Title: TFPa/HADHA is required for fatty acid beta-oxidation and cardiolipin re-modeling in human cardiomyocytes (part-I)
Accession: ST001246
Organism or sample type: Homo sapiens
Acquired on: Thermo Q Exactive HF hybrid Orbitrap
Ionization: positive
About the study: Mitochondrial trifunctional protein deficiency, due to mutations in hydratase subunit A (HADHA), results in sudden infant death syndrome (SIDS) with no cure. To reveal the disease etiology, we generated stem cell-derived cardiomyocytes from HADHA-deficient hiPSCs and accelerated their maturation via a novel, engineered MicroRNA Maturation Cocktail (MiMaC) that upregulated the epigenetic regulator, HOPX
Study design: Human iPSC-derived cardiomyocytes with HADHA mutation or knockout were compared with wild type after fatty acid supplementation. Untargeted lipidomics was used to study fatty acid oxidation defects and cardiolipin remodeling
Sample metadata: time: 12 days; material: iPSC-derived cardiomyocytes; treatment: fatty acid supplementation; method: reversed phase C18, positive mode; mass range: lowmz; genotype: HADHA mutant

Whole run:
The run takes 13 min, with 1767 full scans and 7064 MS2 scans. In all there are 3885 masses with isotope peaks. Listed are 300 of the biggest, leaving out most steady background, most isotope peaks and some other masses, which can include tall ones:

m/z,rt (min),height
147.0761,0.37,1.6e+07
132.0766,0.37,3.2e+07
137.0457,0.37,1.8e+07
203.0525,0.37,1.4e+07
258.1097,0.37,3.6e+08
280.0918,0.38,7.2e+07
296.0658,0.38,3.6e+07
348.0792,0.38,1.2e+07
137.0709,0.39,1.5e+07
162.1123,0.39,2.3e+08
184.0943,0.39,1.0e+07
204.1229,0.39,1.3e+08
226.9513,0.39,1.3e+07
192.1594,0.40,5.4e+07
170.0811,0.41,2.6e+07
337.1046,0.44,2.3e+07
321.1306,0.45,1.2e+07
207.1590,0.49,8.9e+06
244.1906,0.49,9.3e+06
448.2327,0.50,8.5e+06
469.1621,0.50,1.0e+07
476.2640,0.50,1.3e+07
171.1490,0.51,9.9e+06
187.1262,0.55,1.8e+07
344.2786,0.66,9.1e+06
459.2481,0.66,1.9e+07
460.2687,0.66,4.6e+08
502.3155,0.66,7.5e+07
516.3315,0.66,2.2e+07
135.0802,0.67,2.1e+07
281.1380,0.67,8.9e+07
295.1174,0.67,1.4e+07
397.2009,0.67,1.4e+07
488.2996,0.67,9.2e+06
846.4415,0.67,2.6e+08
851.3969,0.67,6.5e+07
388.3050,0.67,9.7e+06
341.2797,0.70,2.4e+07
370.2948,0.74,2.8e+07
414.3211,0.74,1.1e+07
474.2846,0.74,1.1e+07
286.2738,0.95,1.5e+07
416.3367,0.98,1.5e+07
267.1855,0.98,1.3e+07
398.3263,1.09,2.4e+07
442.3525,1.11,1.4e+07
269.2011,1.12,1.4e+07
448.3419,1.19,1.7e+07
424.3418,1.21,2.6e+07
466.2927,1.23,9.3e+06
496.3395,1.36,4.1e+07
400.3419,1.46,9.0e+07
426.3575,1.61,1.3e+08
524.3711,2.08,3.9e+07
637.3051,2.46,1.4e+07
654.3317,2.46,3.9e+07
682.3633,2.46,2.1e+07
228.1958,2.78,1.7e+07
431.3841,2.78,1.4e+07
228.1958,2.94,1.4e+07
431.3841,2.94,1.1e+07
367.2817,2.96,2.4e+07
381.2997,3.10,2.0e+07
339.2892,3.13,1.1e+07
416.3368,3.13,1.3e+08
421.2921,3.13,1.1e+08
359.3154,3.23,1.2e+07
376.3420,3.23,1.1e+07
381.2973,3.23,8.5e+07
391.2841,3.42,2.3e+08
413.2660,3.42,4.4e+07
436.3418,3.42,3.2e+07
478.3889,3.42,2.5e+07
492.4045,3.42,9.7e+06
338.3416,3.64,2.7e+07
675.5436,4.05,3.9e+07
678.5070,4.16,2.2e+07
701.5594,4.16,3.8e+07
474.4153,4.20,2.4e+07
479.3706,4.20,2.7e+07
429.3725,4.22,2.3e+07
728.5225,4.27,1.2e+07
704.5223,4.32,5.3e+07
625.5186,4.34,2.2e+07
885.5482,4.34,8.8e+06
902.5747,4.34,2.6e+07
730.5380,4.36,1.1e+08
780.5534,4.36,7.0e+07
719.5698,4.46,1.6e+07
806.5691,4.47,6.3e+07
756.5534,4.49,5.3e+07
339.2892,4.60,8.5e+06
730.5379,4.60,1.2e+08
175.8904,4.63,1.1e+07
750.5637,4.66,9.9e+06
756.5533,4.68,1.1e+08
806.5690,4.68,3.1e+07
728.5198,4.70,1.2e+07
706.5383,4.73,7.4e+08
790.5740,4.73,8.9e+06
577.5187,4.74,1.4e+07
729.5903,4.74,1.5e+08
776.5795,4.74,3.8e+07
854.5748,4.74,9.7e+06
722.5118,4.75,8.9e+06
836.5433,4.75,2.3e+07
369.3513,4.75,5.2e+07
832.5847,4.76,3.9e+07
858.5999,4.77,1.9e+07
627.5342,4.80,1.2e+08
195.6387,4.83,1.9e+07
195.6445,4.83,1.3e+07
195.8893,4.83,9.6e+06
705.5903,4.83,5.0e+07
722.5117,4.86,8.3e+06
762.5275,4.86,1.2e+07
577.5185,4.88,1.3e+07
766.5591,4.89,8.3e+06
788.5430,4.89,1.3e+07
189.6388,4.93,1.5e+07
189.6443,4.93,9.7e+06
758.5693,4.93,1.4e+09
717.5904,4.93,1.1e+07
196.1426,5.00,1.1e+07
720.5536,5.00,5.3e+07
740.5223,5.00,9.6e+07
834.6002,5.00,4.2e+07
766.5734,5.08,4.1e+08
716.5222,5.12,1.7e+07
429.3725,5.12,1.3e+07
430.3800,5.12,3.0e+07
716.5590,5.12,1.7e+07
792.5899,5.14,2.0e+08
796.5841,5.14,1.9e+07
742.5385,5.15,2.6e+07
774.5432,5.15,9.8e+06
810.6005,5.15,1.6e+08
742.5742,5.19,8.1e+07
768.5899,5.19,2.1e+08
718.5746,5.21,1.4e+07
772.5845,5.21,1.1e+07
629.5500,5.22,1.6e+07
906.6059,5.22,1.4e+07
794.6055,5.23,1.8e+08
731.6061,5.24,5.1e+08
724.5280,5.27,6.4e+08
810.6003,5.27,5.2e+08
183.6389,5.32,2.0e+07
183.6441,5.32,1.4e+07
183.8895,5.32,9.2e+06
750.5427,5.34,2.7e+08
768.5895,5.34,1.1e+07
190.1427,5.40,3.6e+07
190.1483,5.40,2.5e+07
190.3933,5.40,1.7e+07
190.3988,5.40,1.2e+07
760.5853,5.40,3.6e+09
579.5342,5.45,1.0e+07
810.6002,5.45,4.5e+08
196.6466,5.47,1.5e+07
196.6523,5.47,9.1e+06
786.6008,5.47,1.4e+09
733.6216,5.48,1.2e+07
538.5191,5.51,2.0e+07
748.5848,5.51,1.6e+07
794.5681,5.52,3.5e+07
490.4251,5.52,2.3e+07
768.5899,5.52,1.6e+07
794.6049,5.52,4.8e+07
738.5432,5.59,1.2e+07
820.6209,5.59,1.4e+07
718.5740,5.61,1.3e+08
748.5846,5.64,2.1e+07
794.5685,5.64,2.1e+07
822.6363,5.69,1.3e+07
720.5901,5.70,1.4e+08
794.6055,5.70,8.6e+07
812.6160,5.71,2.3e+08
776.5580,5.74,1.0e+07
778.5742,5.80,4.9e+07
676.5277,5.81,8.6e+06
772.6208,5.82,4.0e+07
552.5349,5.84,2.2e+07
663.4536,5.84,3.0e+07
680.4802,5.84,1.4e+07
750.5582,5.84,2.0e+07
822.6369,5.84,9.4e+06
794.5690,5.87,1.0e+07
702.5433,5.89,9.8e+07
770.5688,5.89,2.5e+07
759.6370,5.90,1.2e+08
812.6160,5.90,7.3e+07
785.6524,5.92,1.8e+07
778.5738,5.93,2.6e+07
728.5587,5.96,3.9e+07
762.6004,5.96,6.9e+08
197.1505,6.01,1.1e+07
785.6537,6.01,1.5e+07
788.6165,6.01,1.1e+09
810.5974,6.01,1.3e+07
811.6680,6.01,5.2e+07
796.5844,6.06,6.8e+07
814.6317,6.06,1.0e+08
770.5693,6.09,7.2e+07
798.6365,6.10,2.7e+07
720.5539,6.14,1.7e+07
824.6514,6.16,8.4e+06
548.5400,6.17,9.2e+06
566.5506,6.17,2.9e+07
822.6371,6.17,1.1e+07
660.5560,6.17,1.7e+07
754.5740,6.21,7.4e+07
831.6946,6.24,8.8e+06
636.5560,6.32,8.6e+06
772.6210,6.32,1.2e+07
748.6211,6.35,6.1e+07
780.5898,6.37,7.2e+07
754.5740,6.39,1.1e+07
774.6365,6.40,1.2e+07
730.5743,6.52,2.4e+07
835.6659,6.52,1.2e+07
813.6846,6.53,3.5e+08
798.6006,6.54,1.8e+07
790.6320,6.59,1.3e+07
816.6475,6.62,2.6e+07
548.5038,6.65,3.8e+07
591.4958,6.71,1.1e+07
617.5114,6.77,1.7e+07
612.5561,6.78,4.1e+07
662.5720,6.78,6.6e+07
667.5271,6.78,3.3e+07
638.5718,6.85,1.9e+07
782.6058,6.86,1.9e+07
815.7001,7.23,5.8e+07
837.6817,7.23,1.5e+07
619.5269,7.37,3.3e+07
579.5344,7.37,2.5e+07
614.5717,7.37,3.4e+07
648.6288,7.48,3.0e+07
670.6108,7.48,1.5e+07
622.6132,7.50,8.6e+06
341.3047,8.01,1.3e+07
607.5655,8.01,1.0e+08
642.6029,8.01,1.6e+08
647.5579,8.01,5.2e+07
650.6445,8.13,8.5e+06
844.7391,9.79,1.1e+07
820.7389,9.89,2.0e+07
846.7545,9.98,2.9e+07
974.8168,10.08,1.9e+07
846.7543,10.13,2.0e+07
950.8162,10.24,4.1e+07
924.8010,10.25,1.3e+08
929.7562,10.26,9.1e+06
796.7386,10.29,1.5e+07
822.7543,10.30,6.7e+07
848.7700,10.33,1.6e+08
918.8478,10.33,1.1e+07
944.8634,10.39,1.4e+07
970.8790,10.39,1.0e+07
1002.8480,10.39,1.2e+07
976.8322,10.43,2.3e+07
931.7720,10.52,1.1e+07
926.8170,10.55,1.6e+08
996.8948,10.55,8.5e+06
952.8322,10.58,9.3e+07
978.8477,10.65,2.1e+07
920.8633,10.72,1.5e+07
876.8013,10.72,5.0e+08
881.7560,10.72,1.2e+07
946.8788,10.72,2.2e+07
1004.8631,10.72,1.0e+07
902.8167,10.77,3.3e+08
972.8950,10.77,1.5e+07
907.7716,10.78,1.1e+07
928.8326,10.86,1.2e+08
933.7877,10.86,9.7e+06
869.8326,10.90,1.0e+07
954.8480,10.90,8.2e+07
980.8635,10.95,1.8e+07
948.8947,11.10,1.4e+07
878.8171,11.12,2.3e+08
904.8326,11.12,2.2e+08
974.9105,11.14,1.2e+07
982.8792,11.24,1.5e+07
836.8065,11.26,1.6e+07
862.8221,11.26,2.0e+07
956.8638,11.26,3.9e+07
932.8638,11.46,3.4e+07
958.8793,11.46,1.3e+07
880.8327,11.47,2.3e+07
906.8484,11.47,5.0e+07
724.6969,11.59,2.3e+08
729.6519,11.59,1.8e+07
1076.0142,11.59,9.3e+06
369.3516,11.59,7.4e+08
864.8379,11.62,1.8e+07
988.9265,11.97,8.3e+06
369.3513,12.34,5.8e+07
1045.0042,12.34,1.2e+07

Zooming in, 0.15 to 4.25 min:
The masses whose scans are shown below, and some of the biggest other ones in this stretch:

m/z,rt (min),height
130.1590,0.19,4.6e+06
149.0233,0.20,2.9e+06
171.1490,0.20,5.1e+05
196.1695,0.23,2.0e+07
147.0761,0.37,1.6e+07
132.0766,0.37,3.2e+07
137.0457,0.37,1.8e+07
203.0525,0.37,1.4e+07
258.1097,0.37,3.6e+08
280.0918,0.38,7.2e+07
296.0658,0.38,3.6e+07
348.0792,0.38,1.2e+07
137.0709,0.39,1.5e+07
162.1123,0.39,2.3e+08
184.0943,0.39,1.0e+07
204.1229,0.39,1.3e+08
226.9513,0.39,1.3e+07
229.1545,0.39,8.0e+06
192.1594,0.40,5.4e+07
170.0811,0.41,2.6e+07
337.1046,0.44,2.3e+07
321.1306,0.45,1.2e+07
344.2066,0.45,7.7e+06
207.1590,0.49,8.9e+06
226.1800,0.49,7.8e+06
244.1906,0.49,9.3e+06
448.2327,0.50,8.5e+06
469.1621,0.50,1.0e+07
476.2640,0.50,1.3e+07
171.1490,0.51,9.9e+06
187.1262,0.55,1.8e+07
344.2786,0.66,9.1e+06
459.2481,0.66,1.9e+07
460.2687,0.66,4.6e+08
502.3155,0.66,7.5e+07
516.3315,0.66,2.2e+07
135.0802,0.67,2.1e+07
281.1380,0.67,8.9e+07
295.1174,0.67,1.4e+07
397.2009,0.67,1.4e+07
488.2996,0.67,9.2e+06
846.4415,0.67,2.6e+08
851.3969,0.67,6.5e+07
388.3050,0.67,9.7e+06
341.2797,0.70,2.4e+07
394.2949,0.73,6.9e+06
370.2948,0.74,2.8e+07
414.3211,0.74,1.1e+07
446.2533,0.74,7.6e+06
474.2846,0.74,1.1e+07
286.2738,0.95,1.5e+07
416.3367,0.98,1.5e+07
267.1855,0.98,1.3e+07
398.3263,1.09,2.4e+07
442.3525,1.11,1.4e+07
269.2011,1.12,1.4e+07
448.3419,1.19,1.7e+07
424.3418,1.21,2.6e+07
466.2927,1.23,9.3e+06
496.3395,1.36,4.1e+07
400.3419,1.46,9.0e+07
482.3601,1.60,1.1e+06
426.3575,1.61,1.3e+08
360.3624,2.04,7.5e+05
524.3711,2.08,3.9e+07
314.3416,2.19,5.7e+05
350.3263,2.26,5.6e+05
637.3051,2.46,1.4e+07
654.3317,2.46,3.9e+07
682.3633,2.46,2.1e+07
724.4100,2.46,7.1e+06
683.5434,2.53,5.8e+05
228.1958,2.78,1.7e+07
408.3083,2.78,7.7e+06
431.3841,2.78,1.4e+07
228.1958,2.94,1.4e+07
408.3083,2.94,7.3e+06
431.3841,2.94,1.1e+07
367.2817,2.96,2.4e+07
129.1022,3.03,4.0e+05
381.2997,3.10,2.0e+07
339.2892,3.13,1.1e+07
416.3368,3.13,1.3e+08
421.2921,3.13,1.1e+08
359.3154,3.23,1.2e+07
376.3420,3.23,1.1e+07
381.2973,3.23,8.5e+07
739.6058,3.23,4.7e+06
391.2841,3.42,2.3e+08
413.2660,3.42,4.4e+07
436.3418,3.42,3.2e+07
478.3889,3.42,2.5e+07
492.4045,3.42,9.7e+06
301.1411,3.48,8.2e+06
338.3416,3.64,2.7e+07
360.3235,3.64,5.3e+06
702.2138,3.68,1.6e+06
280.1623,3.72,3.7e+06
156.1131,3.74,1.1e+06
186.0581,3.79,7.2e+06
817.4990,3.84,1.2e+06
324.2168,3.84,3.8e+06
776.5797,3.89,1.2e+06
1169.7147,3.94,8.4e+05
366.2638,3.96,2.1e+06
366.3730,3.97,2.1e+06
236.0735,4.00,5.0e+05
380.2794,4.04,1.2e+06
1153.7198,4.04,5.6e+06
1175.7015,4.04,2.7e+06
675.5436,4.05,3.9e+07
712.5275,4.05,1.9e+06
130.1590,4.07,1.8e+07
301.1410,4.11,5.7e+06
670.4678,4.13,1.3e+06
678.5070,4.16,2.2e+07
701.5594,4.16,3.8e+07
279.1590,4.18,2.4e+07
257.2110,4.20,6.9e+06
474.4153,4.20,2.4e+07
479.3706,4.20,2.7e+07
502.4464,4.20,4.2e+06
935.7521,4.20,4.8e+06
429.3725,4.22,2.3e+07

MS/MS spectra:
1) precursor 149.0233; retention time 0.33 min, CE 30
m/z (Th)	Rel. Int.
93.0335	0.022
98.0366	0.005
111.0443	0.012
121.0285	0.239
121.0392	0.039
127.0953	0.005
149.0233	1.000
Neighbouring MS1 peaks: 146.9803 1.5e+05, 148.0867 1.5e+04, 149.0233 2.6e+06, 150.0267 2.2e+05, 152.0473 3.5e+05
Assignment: Composition C8H5O3+; not identified further.
Peak formulas, by exact mass:
  149.0233: precursor
  121.0285: C7H5O2+ (loss of CO)
  93.0335: C6H5O+ (loss of C2O2)

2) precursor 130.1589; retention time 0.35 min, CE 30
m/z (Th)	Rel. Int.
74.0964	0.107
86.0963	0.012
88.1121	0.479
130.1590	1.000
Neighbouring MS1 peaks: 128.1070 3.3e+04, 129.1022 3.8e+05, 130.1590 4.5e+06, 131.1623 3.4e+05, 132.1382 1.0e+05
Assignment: Composition C8H20N+; not identified further. Class: Organonitrogen compounds.
Peak formulas, by exact mass:
  130.1590: precursor
  88.1121: C5H14N+ (loss of C3H6)
  74.0964: C4H12N+ (loss of C4H8)

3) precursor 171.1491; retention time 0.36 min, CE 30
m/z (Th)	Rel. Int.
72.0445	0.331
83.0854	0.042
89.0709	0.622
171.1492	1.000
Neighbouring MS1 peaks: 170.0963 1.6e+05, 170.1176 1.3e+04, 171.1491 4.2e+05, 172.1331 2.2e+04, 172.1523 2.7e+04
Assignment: C9H19N2O+; most likely C9H18N2O as [M+H]+. No structure assigned.
Peak formulas, by exact mass:
  171.1492: precursor
  89.0709: C3H9N2O+ (loss of C6H10)
  83.0854: C6H11+ (loss of C3H8N2O)
  72.0445: C3H6NO+ (loss of C6H13N)
Chance of each structure for C9H18N2O [M+H]+:
  23% 3-Cyclohexyl-1,1-dimethylurea, CN(C)C(=O)NC1CCCCC1
  77% other

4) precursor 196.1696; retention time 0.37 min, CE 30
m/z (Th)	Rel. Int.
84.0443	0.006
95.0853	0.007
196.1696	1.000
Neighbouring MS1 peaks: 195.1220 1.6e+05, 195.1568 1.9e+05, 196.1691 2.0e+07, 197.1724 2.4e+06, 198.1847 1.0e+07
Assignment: Composition C12H22NO+; not identified further.
Peak formulas, by exact mass:
  196.1696: precursor
  95.0853: C7H11+
  84.0443: C4H6NO+

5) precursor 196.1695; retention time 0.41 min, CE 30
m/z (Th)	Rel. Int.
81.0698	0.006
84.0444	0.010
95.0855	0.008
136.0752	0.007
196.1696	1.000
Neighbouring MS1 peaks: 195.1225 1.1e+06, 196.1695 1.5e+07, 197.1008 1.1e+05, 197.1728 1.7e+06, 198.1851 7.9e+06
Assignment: Composition C12H22NO+; not identified further.
Peak formulas, by exact mass:
  196.1696: precursor
  95.0855: C7H11+
  84.0444: C4H6NO+
  81.0698: C6H9+

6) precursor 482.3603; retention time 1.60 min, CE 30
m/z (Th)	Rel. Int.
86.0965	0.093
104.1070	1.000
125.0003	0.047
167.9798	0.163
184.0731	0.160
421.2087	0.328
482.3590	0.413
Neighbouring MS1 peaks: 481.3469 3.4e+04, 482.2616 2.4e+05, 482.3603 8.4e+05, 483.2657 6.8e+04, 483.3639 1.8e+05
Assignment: Probably LPC O-16:0, C24H52NO6P, as [M+H]+.
Peak formulas, by exact mass:
  482.3590: precursor
  184.0731: C5H15NO4P+
  125.0003: C2H6O4P+
  104.1070: C5H14NO+
  86.0965: C5H12N+

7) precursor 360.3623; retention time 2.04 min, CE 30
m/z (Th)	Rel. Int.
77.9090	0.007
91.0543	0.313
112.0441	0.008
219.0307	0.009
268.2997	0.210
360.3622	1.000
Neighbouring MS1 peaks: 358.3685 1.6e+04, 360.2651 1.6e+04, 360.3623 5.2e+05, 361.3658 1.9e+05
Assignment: [M]+ of C25H46N; a weak lead is Cetalkonium, CCCCCCCCCCCCCCCC[N+](C)(C)Cc1ccccc1 or something close to it. Class: Benzene and substituted derivatives.
Peak formulas, by exact mass:
  360.3622: precursor
  268.2997: C18H38N+ (loss of C7H8)
  91.0543: C7H7+

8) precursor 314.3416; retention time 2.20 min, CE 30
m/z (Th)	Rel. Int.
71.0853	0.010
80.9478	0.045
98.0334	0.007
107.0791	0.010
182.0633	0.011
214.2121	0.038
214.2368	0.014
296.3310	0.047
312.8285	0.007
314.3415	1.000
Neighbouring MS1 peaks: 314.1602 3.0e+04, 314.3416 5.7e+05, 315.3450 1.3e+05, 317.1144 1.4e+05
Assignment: Best ion formula, uncertain: C20H44NO+.

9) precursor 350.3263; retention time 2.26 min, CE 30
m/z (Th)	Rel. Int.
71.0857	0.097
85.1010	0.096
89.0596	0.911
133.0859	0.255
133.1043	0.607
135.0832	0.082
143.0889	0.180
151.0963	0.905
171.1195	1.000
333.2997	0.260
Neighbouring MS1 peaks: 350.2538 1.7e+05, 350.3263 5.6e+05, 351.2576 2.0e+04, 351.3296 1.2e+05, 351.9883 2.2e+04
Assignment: Composition C19H44NO4+; not identified further. Class: Organooxygen compounds.
Peak formulas, by exact mass:
  333.2997: C19H41O4+ (loss of NH3)
  151.0963: C6H15O4+
  85.1010: C6H13+
  71.0857: C5H11+

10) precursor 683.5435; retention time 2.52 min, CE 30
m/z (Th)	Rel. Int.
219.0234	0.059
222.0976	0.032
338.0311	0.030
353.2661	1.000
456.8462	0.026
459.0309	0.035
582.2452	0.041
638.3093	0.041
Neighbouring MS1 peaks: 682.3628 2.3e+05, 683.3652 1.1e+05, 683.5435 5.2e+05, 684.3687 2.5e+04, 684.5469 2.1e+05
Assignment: Best ion formula, uncertain: C38H76NaO8+.
Peak formulas, by exact mass:
  353.2661: C19H38NaO4+

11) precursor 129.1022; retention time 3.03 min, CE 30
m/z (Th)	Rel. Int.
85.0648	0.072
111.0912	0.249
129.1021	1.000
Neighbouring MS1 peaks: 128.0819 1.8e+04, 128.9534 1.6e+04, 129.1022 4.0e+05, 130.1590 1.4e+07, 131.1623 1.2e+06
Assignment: Composition C6H13N2O+; not identified further. A better scan would help confirm this.
Peak formulas, by exact mass:
  129.1021: precursor
  111.0912: C6H11N2+ (loss of H2O)
  85.0648: C5H9O+ (loss of CH4N2)

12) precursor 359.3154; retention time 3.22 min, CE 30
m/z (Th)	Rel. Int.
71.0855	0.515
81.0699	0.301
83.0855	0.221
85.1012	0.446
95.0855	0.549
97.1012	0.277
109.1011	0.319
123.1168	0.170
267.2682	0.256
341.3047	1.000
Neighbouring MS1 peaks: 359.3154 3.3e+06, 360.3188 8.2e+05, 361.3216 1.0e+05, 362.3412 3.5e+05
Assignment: [M+H]+ of C21H42O4. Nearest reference: MG 18:0; the fit is partial. Branching and the place of the chain on the backbone are not determined.
Peak formulas, by exact mass:
  341.3047: C21H41O3+ (loss of H2O)
  267.2682: C18H35O+ (loss of C3H8O3)
  123.1168: C9H15+
  109.1011: C8H13+
  97.1012: C7H13+
  95.0855: C7H11+
  85.1012: C6H13+
  83.0855: C6H11+
  81.0699: C6H9+
  71.0855: C5H11+

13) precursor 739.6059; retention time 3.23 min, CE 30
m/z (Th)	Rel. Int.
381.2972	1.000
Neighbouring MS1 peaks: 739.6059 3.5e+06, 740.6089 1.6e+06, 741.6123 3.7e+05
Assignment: Elutes with scan 12, and together they fit one molecule, C21H42O4, as [M+H]+ there and [2M+Na]+ here. A weak lead: MG 18:0, C21H42O4, [2M+Na]+. Another ion of the same compound would help confirm this.
Peak formulas, by exact mass:
  381.2972: C21H42NaO4+

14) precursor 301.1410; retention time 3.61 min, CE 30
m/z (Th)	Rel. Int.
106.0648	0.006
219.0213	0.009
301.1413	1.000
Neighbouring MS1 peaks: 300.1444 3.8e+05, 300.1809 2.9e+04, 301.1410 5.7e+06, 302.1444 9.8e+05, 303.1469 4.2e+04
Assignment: Best ion formula, uncertain: C16H22NaO4+. A better scan would help confirm this.

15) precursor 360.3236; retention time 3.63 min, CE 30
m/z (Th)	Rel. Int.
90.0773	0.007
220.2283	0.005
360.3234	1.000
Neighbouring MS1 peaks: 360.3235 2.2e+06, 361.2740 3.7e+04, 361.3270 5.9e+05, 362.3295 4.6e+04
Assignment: Composition C22H43NNaO+; not identified further. Another ion of the same compound would help confirm this.

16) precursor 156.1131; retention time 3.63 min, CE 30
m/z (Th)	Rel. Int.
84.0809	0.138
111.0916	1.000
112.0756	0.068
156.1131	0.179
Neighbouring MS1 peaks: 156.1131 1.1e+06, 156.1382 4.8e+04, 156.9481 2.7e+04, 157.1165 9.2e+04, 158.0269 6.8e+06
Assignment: C7H14N3O+; most likely C7H13N3O as [M+H]+. No structure assigned. Class: Carboxylic acids and derivatives.
Peak formulas, by exact mass:
  156.1131: precursor
  112.0756: C6H10NO+ (loss of CH4N2)
  111.0916: C6H11N2+ (loss of CH3NO)
  84.0809: C5H10N+ (loss of C2H4N2O)

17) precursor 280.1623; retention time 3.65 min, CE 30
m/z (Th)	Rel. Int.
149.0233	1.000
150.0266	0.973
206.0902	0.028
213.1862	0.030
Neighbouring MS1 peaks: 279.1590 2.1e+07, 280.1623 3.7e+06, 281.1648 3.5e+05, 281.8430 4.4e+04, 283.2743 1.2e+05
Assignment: [M+H]+ of C16H22O4; a weak lead is Dibutyl phthalate, CCCCOC(=O)c1ccccc1C(=O)OCCCC or something close to it. Class: Benzene and substituted derivatives. The selected precursor is its M+1 isotope peak.

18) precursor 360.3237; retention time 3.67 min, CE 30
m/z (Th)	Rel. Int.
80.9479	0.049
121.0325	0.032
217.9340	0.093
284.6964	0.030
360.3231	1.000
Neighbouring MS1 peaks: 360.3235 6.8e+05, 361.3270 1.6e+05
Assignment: Composition C22H43NNaO+; not identified further. Another ion of the same compound would help confirm this.

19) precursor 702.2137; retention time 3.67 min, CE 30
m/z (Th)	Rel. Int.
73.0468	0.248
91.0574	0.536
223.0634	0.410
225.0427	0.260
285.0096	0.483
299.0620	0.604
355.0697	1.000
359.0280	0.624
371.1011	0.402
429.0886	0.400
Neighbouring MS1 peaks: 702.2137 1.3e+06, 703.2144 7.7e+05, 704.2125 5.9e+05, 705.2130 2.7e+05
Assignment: Reads as siloxane background ion.

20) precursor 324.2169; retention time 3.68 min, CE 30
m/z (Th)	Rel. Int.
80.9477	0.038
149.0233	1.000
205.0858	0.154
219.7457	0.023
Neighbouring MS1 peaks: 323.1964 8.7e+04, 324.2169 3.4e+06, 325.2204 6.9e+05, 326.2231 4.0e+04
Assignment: [M+NH4]+ of C18H26O4; a weak lead is 2-O-(3-methylbutyl) 1-O-pentyl benzene-1,2-dicarboxylate, CCCCCOC(=O)c1ccccc1C(=O)OCCC(C)C or something close to it. Class: Benzene and substituted derivatives.
Peak formulas, by exact mass:
  149.0233: C8H5O3+

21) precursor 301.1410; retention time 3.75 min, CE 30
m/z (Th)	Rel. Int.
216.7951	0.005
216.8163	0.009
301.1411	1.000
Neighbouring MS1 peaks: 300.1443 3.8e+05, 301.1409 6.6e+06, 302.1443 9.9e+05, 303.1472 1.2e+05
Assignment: Composition C16H22NaO4+; not identified further. Another ion of the same compound would help confirm this.

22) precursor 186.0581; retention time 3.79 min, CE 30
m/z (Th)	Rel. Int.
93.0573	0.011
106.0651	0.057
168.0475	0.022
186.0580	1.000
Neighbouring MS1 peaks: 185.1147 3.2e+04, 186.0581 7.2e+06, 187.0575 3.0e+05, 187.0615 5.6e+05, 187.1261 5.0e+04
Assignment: Best ion formula, uncertain: C8H12NO2S+. This spectrum alone may not be enough to confirm it.
Peak formulas, by exact mass:
  186.0580: precursor
  168.0475: C8H10NOS+ (loss of H2O)
  106.0651: C7H8N+ (loss of CH4O2S)
  93.0573: C6H7N+•

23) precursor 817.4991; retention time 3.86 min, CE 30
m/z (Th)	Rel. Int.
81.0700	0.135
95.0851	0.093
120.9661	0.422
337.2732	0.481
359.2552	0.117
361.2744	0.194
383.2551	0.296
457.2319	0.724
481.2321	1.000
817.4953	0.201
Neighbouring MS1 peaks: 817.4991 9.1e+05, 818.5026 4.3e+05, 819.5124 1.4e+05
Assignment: Best ion formula, uncertain: C44H75NaO10P+.
Peak formulas, by exact mass:
  817.4953: precursor
  481.2321: C23H39NaO7P+
  457.2319: C21H39NaO7P+
  361.2744: C23H37O3+
  359.2552: C21H36NaO3+
  337.2732: C21H37O3+
  95.0851: C7H11+
  81.0700: C6H9+

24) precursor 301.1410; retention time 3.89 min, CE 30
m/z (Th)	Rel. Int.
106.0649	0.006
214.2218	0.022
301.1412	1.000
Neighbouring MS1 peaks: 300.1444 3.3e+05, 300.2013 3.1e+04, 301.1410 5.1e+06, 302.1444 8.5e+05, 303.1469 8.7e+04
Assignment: Composition C16H22NaO4+; not identified further. Another ion of the same compound would help confirm this.

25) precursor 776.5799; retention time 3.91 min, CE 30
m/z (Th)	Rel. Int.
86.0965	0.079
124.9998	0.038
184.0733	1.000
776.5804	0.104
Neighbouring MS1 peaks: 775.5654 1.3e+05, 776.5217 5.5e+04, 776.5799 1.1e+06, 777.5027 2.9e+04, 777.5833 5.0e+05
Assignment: C42H83NO9P+; most likely C42H82NO9P as [M+H]+. No structure assigned. Class: Glycerophospholipids.
Peak formulas, by exact mass:
  776.5804: precursor
  184.0733: C5H15NO4P+
  86.0965: C5H12N+

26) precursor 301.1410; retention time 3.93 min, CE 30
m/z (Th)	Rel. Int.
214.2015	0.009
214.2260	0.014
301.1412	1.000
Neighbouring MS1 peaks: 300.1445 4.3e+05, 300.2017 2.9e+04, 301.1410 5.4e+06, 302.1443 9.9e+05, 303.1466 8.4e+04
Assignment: Composition C16H22NaO4+; not identified further. Another ion of the same compound would help confirm this.

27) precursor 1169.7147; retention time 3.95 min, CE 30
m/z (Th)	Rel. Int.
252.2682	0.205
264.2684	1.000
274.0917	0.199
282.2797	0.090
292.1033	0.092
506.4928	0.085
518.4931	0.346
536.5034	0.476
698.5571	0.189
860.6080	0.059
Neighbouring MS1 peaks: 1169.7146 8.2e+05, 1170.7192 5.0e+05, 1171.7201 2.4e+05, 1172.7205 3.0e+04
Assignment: [M+H]+ of C57H104N2O22; a weak lead is GM3 t18:0/16:1, CCCCCCC=CCCCCCCCC(=O)NC(COC1OC(CO)C(OC2OC(CO)C(O)C(OC3(C(=O)O)CC(O)C(NC(C)=O)C(C(O)C(O)CO)O3)C2O)C(O)C1O)C(O)C(O)CCCCCCCCCCCCCC or something close to it. Class: Sphingolipids.
Peak formulas, by exact mass:
  860.6080: C46H86NO13+
  698.5571: C40H76NO8+
  518.4931: C34H64NO2+
  506.4928: C33H64NO2+
  292.1033: C11H18NO8+
  282.2797: C18H36NO+
  274.0917: C11H16NO7+
  264.2684: C18H34N+
  252.2682: C17H34N+
Chance of each structure for C57H104N2O22 [M+H]+:
  11% GM3 t18:0/16:1, CCCCCCC=CCCCCCCCC(=O)NC(COC1OC(CO)C(OC2OC(CO)C(O)C(OC3(C(=O)O)CC(O)C(NC(C)=O)C(C(O)C(O)CO)O3)C2O)C(O)C1O)C(O)C(O)CCCCCCCCCCCCCC
  89% other

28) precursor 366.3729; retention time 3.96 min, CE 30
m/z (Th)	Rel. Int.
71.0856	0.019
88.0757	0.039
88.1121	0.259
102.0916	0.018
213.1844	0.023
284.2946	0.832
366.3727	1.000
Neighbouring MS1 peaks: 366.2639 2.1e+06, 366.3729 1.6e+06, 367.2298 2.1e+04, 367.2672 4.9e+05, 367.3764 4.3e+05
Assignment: C24H48NO+; most likely C24H47NO as [M+H]+. No structure assigned. The spectrum may be mixed.
Peak formulas, by exact mass:
  366.3727: precursor
  284.2946: C18H38NO+ (loss of C6H10)
  88.1121: C5H14N+
  88.0757: C4H10NO+

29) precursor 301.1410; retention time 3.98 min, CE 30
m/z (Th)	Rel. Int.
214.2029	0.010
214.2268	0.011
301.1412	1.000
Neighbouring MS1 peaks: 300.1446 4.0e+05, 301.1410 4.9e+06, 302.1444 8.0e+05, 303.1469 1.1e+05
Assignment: Composition C16H22NaO4+; not identified further. Another ion of the same compound would help confirm this.

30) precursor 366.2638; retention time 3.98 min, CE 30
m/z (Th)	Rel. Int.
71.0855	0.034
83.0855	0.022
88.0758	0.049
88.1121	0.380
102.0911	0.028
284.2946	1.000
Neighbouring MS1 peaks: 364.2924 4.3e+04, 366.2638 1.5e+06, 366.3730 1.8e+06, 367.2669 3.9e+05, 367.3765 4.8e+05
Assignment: Best ion formula, uncertain: C21H36NO4+. A better scan would help confirm this. The spectrum may be mixed.

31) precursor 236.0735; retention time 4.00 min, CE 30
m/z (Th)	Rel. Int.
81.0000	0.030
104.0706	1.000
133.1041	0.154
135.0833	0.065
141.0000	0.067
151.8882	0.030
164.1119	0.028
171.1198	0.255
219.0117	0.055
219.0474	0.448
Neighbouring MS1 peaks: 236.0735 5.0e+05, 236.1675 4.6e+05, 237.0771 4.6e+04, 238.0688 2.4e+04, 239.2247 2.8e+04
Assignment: Formula candidates: C6H15NNaO7+, score 0.10. Losses from the precursor: NH3 to 219.0474. Low-mass fragments fit 104.0706 C4H10NO2+.

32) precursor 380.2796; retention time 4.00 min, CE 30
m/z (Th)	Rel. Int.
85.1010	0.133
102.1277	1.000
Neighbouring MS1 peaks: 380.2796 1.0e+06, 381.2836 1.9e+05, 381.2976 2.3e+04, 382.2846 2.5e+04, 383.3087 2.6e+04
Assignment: Best ion formula, uncertain: C22H38NO4+.
Peak formulas, by exact mass:
  102.1277: C6H16N+
  85.1010: C6H13+

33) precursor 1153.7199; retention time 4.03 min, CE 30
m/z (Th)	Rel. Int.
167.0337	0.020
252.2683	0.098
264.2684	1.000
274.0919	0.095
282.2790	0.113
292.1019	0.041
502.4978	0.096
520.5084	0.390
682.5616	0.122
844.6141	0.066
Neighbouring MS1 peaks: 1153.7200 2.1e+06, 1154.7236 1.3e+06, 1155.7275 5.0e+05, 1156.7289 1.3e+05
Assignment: [M+H]+ of C57H104N2O21; a weak lead is GM3 d18:1/16:0, CCCCCCCCCCCCCC=CC(O)C(COC1OC(CO)C(OC2OC(CO)C(O)C(OC3(C(=O)O)CC(O)C(NC(C)=O)C(C(O)C(O)CO)O3)C2O)C(O)C1O)NC(=O)CCCCCCCCCCCCCCC or something close to it. Class: Sphingolipids.
Peak formulas, by exact mass:
  844.6141: C46H86NO12+
  682.5616: C40H76NO7+
  502.4978: C34H64NO+
  292.1019: C11H18NO8+
  282.2790: C18H36NO+
  274.0919: C11H16NO7+
  264.2684: C18H34N+
  252.2683: C17H34N+

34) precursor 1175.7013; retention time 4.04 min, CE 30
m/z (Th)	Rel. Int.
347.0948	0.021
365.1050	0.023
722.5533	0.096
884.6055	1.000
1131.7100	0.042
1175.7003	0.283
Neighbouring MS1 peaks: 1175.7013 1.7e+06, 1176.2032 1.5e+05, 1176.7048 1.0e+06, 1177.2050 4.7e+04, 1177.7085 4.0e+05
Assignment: Comes out with scan 33, and the two masses fit one molecule, C57H104N2O21, as [M+H]+ there and [M+Na]+ here. Going by this scan only: [M+Na]+ of C57H104N2O21; a weak lead is CCCCCCCCCCC=CC(O)C(COC1OC(CO)C(OC2OC(CO)C(O)C(OC3(C(=O)O)CC(O)C(NC(C)=O)C(C(O)C(O)CO)O3)C2O)C(O)C1O)NC(=O)CCCCCCCCCCCCCCCCCC or something close to it. Class: Sphingolipids.
Peak formulas, by exact mass:
  1175.7003: precursor
  1131.7100: C56H104N2NaO19+ (loss of CO2)
  884.6055: C46H87NNaO13+
  722.5533: C40H77NNaO8+

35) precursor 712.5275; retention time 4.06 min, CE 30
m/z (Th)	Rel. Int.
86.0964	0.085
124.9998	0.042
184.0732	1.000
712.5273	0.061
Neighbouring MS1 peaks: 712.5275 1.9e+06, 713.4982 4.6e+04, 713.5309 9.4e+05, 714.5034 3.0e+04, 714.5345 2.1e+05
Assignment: C40H75NO7P+; most likely C40H74NO7P as [M+H]+. No structure assigned. Class: Glycerophospholipids.
Peak formulas, by exact mass:
  712.5273: precursor
  184.0732: C5H15NO4P+
  124.9998: C2H6O4P+
  86.0964: C5H12N+

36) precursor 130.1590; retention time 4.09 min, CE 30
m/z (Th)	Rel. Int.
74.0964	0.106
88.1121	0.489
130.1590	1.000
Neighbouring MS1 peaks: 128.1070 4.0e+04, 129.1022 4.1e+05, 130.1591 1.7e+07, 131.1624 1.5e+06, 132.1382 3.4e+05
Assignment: Composition C8H20N+; not identified further. Class: Organonitrogen compounds.
Peak formulas, by exact mass:
  130.1590: precursor
  88.1121: C5H14N+ (loss of C3H6)
  74.0964: C4H12N+ (loss of C4H8)

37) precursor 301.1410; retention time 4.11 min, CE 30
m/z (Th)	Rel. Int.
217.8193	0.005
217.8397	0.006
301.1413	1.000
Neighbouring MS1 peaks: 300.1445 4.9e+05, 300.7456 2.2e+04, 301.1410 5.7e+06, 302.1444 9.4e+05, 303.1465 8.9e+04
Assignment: Composition C16H22NaO4+; not identified further. Another ion of the same compound would help confirm this.

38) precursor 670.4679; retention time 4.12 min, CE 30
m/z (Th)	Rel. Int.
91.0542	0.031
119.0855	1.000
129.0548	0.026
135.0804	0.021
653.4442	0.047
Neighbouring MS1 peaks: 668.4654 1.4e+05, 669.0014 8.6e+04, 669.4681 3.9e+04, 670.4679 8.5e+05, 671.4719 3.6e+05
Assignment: Best ion formula, uncertain: C40H64NO7+.
Peak formulas, by exact mass:
  119.0855: C9H11+

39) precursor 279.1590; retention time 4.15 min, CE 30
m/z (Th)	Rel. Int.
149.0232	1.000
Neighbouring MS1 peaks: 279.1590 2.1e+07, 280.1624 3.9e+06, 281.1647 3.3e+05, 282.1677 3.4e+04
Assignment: [M+H]+ of C16H22O4; a weak lead is Dibutyl phthalate, CCCCOC(=O)c1ccccc1C(=O)OCCCC or something close to it. Class: Benzene and substituted derivatives.
Peak formulas, by exact mass:
  149.0232: C8H5O3+
Chance of each structure for C16H22O4 [M+H]+:
  44% Dibutyl phthalate, CCCCOC(=O)c1ccccc1C(=O)OCCCC
  7% Diisobutyl phthalate, CC(C)COC(=O)c1ccccc1C(=O)OCC(C)C
  5% Octyl hydrogen phthalate, CCCCCCCCOC(=O)c1ccccc1C(=O)O
  44% other

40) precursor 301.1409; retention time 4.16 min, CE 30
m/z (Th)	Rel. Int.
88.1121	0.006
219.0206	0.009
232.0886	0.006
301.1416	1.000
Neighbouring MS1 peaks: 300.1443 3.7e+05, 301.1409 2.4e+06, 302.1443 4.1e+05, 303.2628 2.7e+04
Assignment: Composition C16H22NaO4+; not identified further. A better scan would help confirm this.

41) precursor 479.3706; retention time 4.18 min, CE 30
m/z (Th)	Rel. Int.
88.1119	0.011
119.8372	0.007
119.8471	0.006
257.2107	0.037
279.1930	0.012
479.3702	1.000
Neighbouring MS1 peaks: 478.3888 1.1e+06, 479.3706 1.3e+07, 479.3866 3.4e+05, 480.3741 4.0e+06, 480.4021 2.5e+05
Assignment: Best ion formula, uncertain: C27H52NaO5+.
Peak formulas, by exact mass:
  479.3702: precursor
  279.1930: C15H28NaO3+
  257.2107: C15H29O3+

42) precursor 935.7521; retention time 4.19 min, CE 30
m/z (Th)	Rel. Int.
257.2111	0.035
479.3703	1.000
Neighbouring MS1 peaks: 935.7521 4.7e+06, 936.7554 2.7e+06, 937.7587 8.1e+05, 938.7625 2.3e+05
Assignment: Comes out with scan 41, and the two masses fit one molecule, C27H52O5, as [M+Na]+ there and [2M+Na]+ here. So this ion is probably C54H104NaO10+.
Peak formulas, by exact mass:
  479.3703: C27H52NaO5+

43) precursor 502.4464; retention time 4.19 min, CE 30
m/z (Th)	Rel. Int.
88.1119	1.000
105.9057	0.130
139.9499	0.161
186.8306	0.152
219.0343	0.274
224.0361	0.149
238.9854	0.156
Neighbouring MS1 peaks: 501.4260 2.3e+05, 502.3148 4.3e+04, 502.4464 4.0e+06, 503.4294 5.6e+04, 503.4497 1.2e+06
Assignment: Formula candidates: C29H60NO5+, score 0.24. Low-mass fragments fit 88.1119 C5H14N+.

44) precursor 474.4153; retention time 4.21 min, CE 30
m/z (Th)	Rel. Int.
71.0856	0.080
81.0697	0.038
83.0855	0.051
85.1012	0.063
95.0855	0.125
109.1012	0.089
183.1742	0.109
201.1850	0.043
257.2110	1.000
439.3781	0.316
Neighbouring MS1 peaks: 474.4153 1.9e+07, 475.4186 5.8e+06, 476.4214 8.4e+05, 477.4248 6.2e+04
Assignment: Elutes with scan 41, and the two masses fit one molecule, C27H52O5, as [M+Na]+ there and [M+NH4]+ here. Level 3: DG 12:0_12:0 | C27H52O5 | [M+NH4]+.
Peak formulas, by exact mass:
  439.3781: C27H51O4+ (loss of H2O + NH3)
  257.2110: C15H29O3+
  201.1850: C12H25O2+
  183.1742: C12H23O+
  109.1012: C8H13+
  95.0855: C7H11+
  85.1012: C6H13+
  83.0855: C6H11+
  71.0856: C5H11+

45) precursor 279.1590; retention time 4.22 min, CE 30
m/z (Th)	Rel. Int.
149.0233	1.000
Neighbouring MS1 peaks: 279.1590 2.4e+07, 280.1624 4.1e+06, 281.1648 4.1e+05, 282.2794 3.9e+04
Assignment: C16H23O4+; most likely C16H22O4 as [M+H]+. No structure assigned. Class: Benzene and substituted derivatives.
Peak formulas, by exact mass:
  149.0233: C8H5O3+
Chance of each structure for C16H22O4 [M+H]+:
  42% Dibutyl phthalate, CCCCOC(=O)c1ccccc1C(=O)OCCCC
  4% Diisobutyl phthalate, CC(C)COC(=O)c1ccccc1C(=O)OCC(C)C
  4% Octyl hydrogen phthalate, CCCCCCCCOC(=O)c1ccccc1C(=O)O
  50% other

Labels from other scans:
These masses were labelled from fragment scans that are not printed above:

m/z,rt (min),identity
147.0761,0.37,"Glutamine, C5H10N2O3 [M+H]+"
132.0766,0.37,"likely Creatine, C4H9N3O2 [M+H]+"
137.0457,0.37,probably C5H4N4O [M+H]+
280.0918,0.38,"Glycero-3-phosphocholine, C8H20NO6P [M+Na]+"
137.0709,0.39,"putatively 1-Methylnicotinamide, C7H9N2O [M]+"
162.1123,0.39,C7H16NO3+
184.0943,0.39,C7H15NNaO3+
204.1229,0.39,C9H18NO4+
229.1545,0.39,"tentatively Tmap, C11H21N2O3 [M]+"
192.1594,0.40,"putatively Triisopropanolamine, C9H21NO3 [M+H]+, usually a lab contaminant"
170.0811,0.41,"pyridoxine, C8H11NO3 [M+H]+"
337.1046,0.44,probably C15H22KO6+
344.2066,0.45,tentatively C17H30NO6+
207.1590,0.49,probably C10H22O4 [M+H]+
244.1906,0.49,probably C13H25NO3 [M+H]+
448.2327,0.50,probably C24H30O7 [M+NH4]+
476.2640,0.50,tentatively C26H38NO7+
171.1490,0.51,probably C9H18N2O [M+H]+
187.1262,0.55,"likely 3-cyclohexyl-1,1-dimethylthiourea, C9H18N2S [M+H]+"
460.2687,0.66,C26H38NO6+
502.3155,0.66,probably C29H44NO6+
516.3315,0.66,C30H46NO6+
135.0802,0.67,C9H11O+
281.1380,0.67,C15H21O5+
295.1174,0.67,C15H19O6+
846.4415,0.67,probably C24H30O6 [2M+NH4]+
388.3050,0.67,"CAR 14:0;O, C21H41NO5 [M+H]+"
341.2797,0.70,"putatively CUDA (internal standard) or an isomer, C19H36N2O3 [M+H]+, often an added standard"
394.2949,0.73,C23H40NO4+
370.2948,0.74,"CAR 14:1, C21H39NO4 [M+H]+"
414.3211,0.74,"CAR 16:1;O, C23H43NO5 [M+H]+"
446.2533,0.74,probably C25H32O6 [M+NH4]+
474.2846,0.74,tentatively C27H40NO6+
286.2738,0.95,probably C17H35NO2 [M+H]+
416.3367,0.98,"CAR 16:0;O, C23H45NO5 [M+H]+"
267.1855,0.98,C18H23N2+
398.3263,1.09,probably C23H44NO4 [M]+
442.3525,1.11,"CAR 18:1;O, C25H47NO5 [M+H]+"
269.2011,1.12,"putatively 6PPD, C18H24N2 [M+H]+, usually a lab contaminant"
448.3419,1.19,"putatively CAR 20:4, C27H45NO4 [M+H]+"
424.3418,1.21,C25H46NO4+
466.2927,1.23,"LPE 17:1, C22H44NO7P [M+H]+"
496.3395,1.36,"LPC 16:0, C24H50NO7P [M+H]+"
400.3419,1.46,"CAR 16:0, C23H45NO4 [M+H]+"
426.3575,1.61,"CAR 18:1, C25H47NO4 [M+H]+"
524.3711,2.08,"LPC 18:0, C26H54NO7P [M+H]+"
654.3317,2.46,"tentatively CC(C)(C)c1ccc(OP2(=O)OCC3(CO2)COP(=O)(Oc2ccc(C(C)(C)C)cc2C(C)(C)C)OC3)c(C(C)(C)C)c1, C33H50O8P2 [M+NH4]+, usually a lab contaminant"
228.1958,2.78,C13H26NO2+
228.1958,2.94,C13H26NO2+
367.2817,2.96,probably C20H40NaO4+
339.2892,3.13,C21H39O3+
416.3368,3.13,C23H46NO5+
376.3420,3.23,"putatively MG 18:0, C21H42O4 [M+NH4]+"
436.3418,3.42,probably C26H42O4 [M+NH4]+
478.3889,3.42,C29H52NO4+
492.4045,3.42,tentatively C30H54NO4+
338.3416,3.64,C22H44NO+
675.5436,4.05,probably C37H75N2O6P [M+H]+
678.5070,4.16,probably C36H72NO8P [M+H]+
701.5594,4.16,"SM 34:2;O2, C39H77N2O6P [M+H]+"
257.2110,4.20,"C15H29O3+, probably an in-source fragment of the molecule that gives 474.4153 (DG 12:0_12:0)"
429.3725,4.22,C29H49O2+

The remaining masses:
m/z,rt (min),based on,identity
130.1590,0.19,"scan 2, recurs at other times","C8H20N+ (perhaps background, or a peak's tail)"
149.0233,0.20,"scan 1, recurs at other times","C8H5O3+ (perhaps background, or a peak's tail)"
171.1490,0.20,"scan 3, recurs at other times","probably C9H18N2O [M+H]+ (perhaps background, or a peak's tail)"
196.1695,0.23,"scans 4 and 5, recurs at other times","C12H22NO+ (perhaps background, or a peak's tail)"
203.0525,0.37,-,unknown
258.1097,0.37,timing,probably [M+H]+ of the molecule that gives 280.0918 (Glycero-3-phosphocholine)
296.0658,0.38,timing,probably [M+K]+ of the molecule that gives 280.0918 (Glycero-3-phosphocholine)
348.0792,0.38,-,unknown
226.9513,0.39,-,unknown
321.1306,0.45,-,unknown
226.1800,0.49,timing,probably [M+H-H2O]+ of the molecule that gives 244.1906 (C13H25NO3)
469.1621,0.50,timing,probably [M+K]+ of the molecule that gives 448.2327 (C24H30O7)
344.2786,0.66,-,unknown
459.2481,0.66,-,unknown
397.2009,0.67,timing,probably [M+H-H2O]+ of the molecule that gives 846.4415 (C24H30O6)
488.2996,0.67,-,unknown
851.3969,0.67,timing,probably [2M+Na]+ of the molecule that gives 846.4415 (C24H30O6)
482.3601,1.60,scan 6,"likely LPC O-16:0, C24H52NO6P [M+H]+"
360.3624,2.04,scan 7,"tentatively Cetalkonium or an isomer, C25H46N [M]+, usually a lab contaminant"
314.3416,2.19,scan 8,tentatively C20H44NO+
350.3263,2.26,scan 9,C19H44NO4+
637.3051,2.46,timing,"probably [M+H]+ of the molecule that gives 654.3317 (C33H50O8P2), usually a lab contaminant"
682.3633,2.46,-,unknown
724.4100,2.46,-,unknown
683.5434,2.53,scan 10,tentatively C38H76NaO8+
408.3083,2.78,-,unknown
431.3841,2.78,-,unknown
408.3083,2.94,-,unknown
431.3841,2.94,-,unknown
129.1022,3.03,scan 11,probably C6H13N2O+
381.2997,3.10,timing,probably [M+H-H2O]+ of the molecule that gives 416.3368 (C23H42O5)
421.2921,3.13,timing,probably [M+Na]+ of the molecule that gives 416.3368 (C23H42O5)
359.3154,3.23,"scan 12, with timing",probably [M+H]+ of the molecule that gives 376.3420 (putatively MG 18:0)
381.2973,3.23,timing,probably [M+Na]+ of the molecule that gives 376.3420 (putatively MG 18:0)
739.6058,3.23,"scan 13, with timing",probably [2M+Na]+ of the molecule that gives 376.3420 (putatively MG 18:0)
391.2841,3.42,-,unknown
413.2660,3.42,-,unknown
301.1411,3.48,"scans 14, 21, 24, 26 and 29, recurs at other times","tentatively C16H22NaO4+ (perhaps background, or a peak's tail)"
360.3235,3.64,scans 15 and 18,probably C22H43NNaO+
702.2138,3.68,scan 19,probably a siloxane background ion
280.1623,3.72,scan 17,perhaps an isotope peak of C16H23O4+
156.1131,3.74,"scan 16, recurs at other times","probably C7H13N3O [M+H]+ (perhaps background, or a peak's tail)"
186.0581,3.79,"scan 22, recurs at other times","tentatively C8H12NO2S+ (perhaps background, or a peak's tail)"
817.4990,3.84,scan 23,tentatively C44H75NaO10P+
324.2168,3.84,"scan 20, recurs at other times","tentatively 2-O-(3-methylbutyl) 1-O-pentyl benzene-1,2-dicarboxylate or an isomer, C18H26O4 [M+NH4]+, usually a lab contaminant (perhaps background, or a peak's tail)"
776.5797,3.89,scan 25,probably C42H82NO9P [M+H]+
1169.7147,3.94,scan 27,"tentatively GM3 t18:0/16:1 or an isomer, C57H104N2O22 [M+H]+"
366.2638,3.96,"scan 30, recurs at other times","tentatively C21H36NO4+ (the spectrum may be mixed) (perhaps background, or a peak's tail)"
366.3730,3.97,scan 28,probably C24H47NO [M+H]+ (the spectrum may be mixed)
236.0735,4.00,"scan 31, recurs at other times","unknown (perhaps background, or a peak's tail)"
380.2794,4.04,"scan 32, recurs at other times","tentatively C22H38NO4+ (perhaps background, or a peak's tail)"
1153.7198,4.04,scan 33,"tentatively GM3 d18:1/16:0 or an isomer, C57H104N2O21 [M+H]+"
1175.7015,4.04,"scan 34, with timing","tentatively CCCCCCCCCCC=CC(O)C(COC1OC(CO)C(OC2OC(CO)C(O)C(OC3(C(=O)O)CC(O)C(NC(C)=O)C(C(O)C(O)CO)O3)C2O)C(O)C1O)NC(=O)CCCCCCCCCCCCCCCCCC or an isomer, C57H104N2O21 [M+Na]+, though it may just be [M+Na]+ of the molecule that gives 1153.7198 (tentatively GM3 d18:1/16:0 or an isomer)"
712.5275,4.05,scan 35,probably C40H74NO7P [M+H]+
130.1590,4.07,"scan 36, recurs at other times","C8H20N+ (perhaps background, or a peak's tail)"
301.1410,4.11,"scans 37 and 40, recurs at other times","probably C16H22NaO4+ (perhaps background, or a peak's tail)"
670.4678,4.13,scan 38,tentatively C40H64NO7+
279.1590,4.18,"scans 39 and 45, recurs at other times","tentatively Dibutyl phthalate or an isomer, C16H22O4 [M+H]+, usually a lab contaminant (perhaps background, or a peak's tail)"
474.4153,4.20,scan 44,"DG 12:0_12:0, C27H52O5 [M+NH4]+"
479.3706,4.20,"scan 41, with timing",probably [M+Na]+ of the molecule that gives 474.4153 (DG 12:0_12:0)
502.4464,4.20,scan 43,unknown
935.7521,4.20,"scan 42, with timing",probably [2M+Na]+ of the molecule that gives 474.4153 (DG 12:0_12:0)

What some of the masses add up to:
- At 0.38 min, 3 masses probably come from one molecule, Glycero-3-phosphocholine (C8H20NO6P): 280.0918 [M+Na]+, 258.1097 [M+H]+ and 296.0658 [M+K]+.
- At 0.49 min, 2 masses probably come from one molecule, C13H25NO3: 244.1906 [M+H]+ and 226.1800 [M+H-H2O]+.
- At 0.50 min, 2 masses probably come from one molecule, C24H30O7: 448.2327 [M+NH4]+ and 469.1621 [M+K]+.
- At 0.67 min, 3 masses probably come from one molecule, C24H30O6: 846.4415 [2M+NH4]+, 397.2009 [M+H-H2O]+ and 851.3969 [2M+Na]+.
- At 2.46 min, 2 masses probably come from one molecule, tentatively CC(C)(C)c1ccc(OP2(=O)OCC3(CO2)COP(=O)(Oc2ccc(C(C)(C)C)cc2C(C)(C)C)OC3)c(C(C)(C)C)c1 (C33H50O8P2), usually a lab contaminant: 654.3317 [M+NH4]+ and 637.3051 [M+H]+.
- At 3.13 min, 3 masses probably come from one molecule, C23H42O5: 416.3368 [M+NH4]+, 421.2921 [M+Na]+ and 381.2997 [M+H-H2O]+.
- At 3.23 min, 4 masses probably come from one molecule, putatively MG 18:0 (C21H42O4): 376.3420 [M+NH4]+, 359.3154 [M+H]+, 381.2973 [M+Na]+ and 739.6058 [2M+Na]+.
- At 4.20 min, 4 masses probably come from one molecule, DG 12:0_12:0 (C27H52O5): 474.4153 [M+NH4]+, 479.3706 [M+Na]+, 935.7521 [2M+Na]+ and 257.2110 fragment.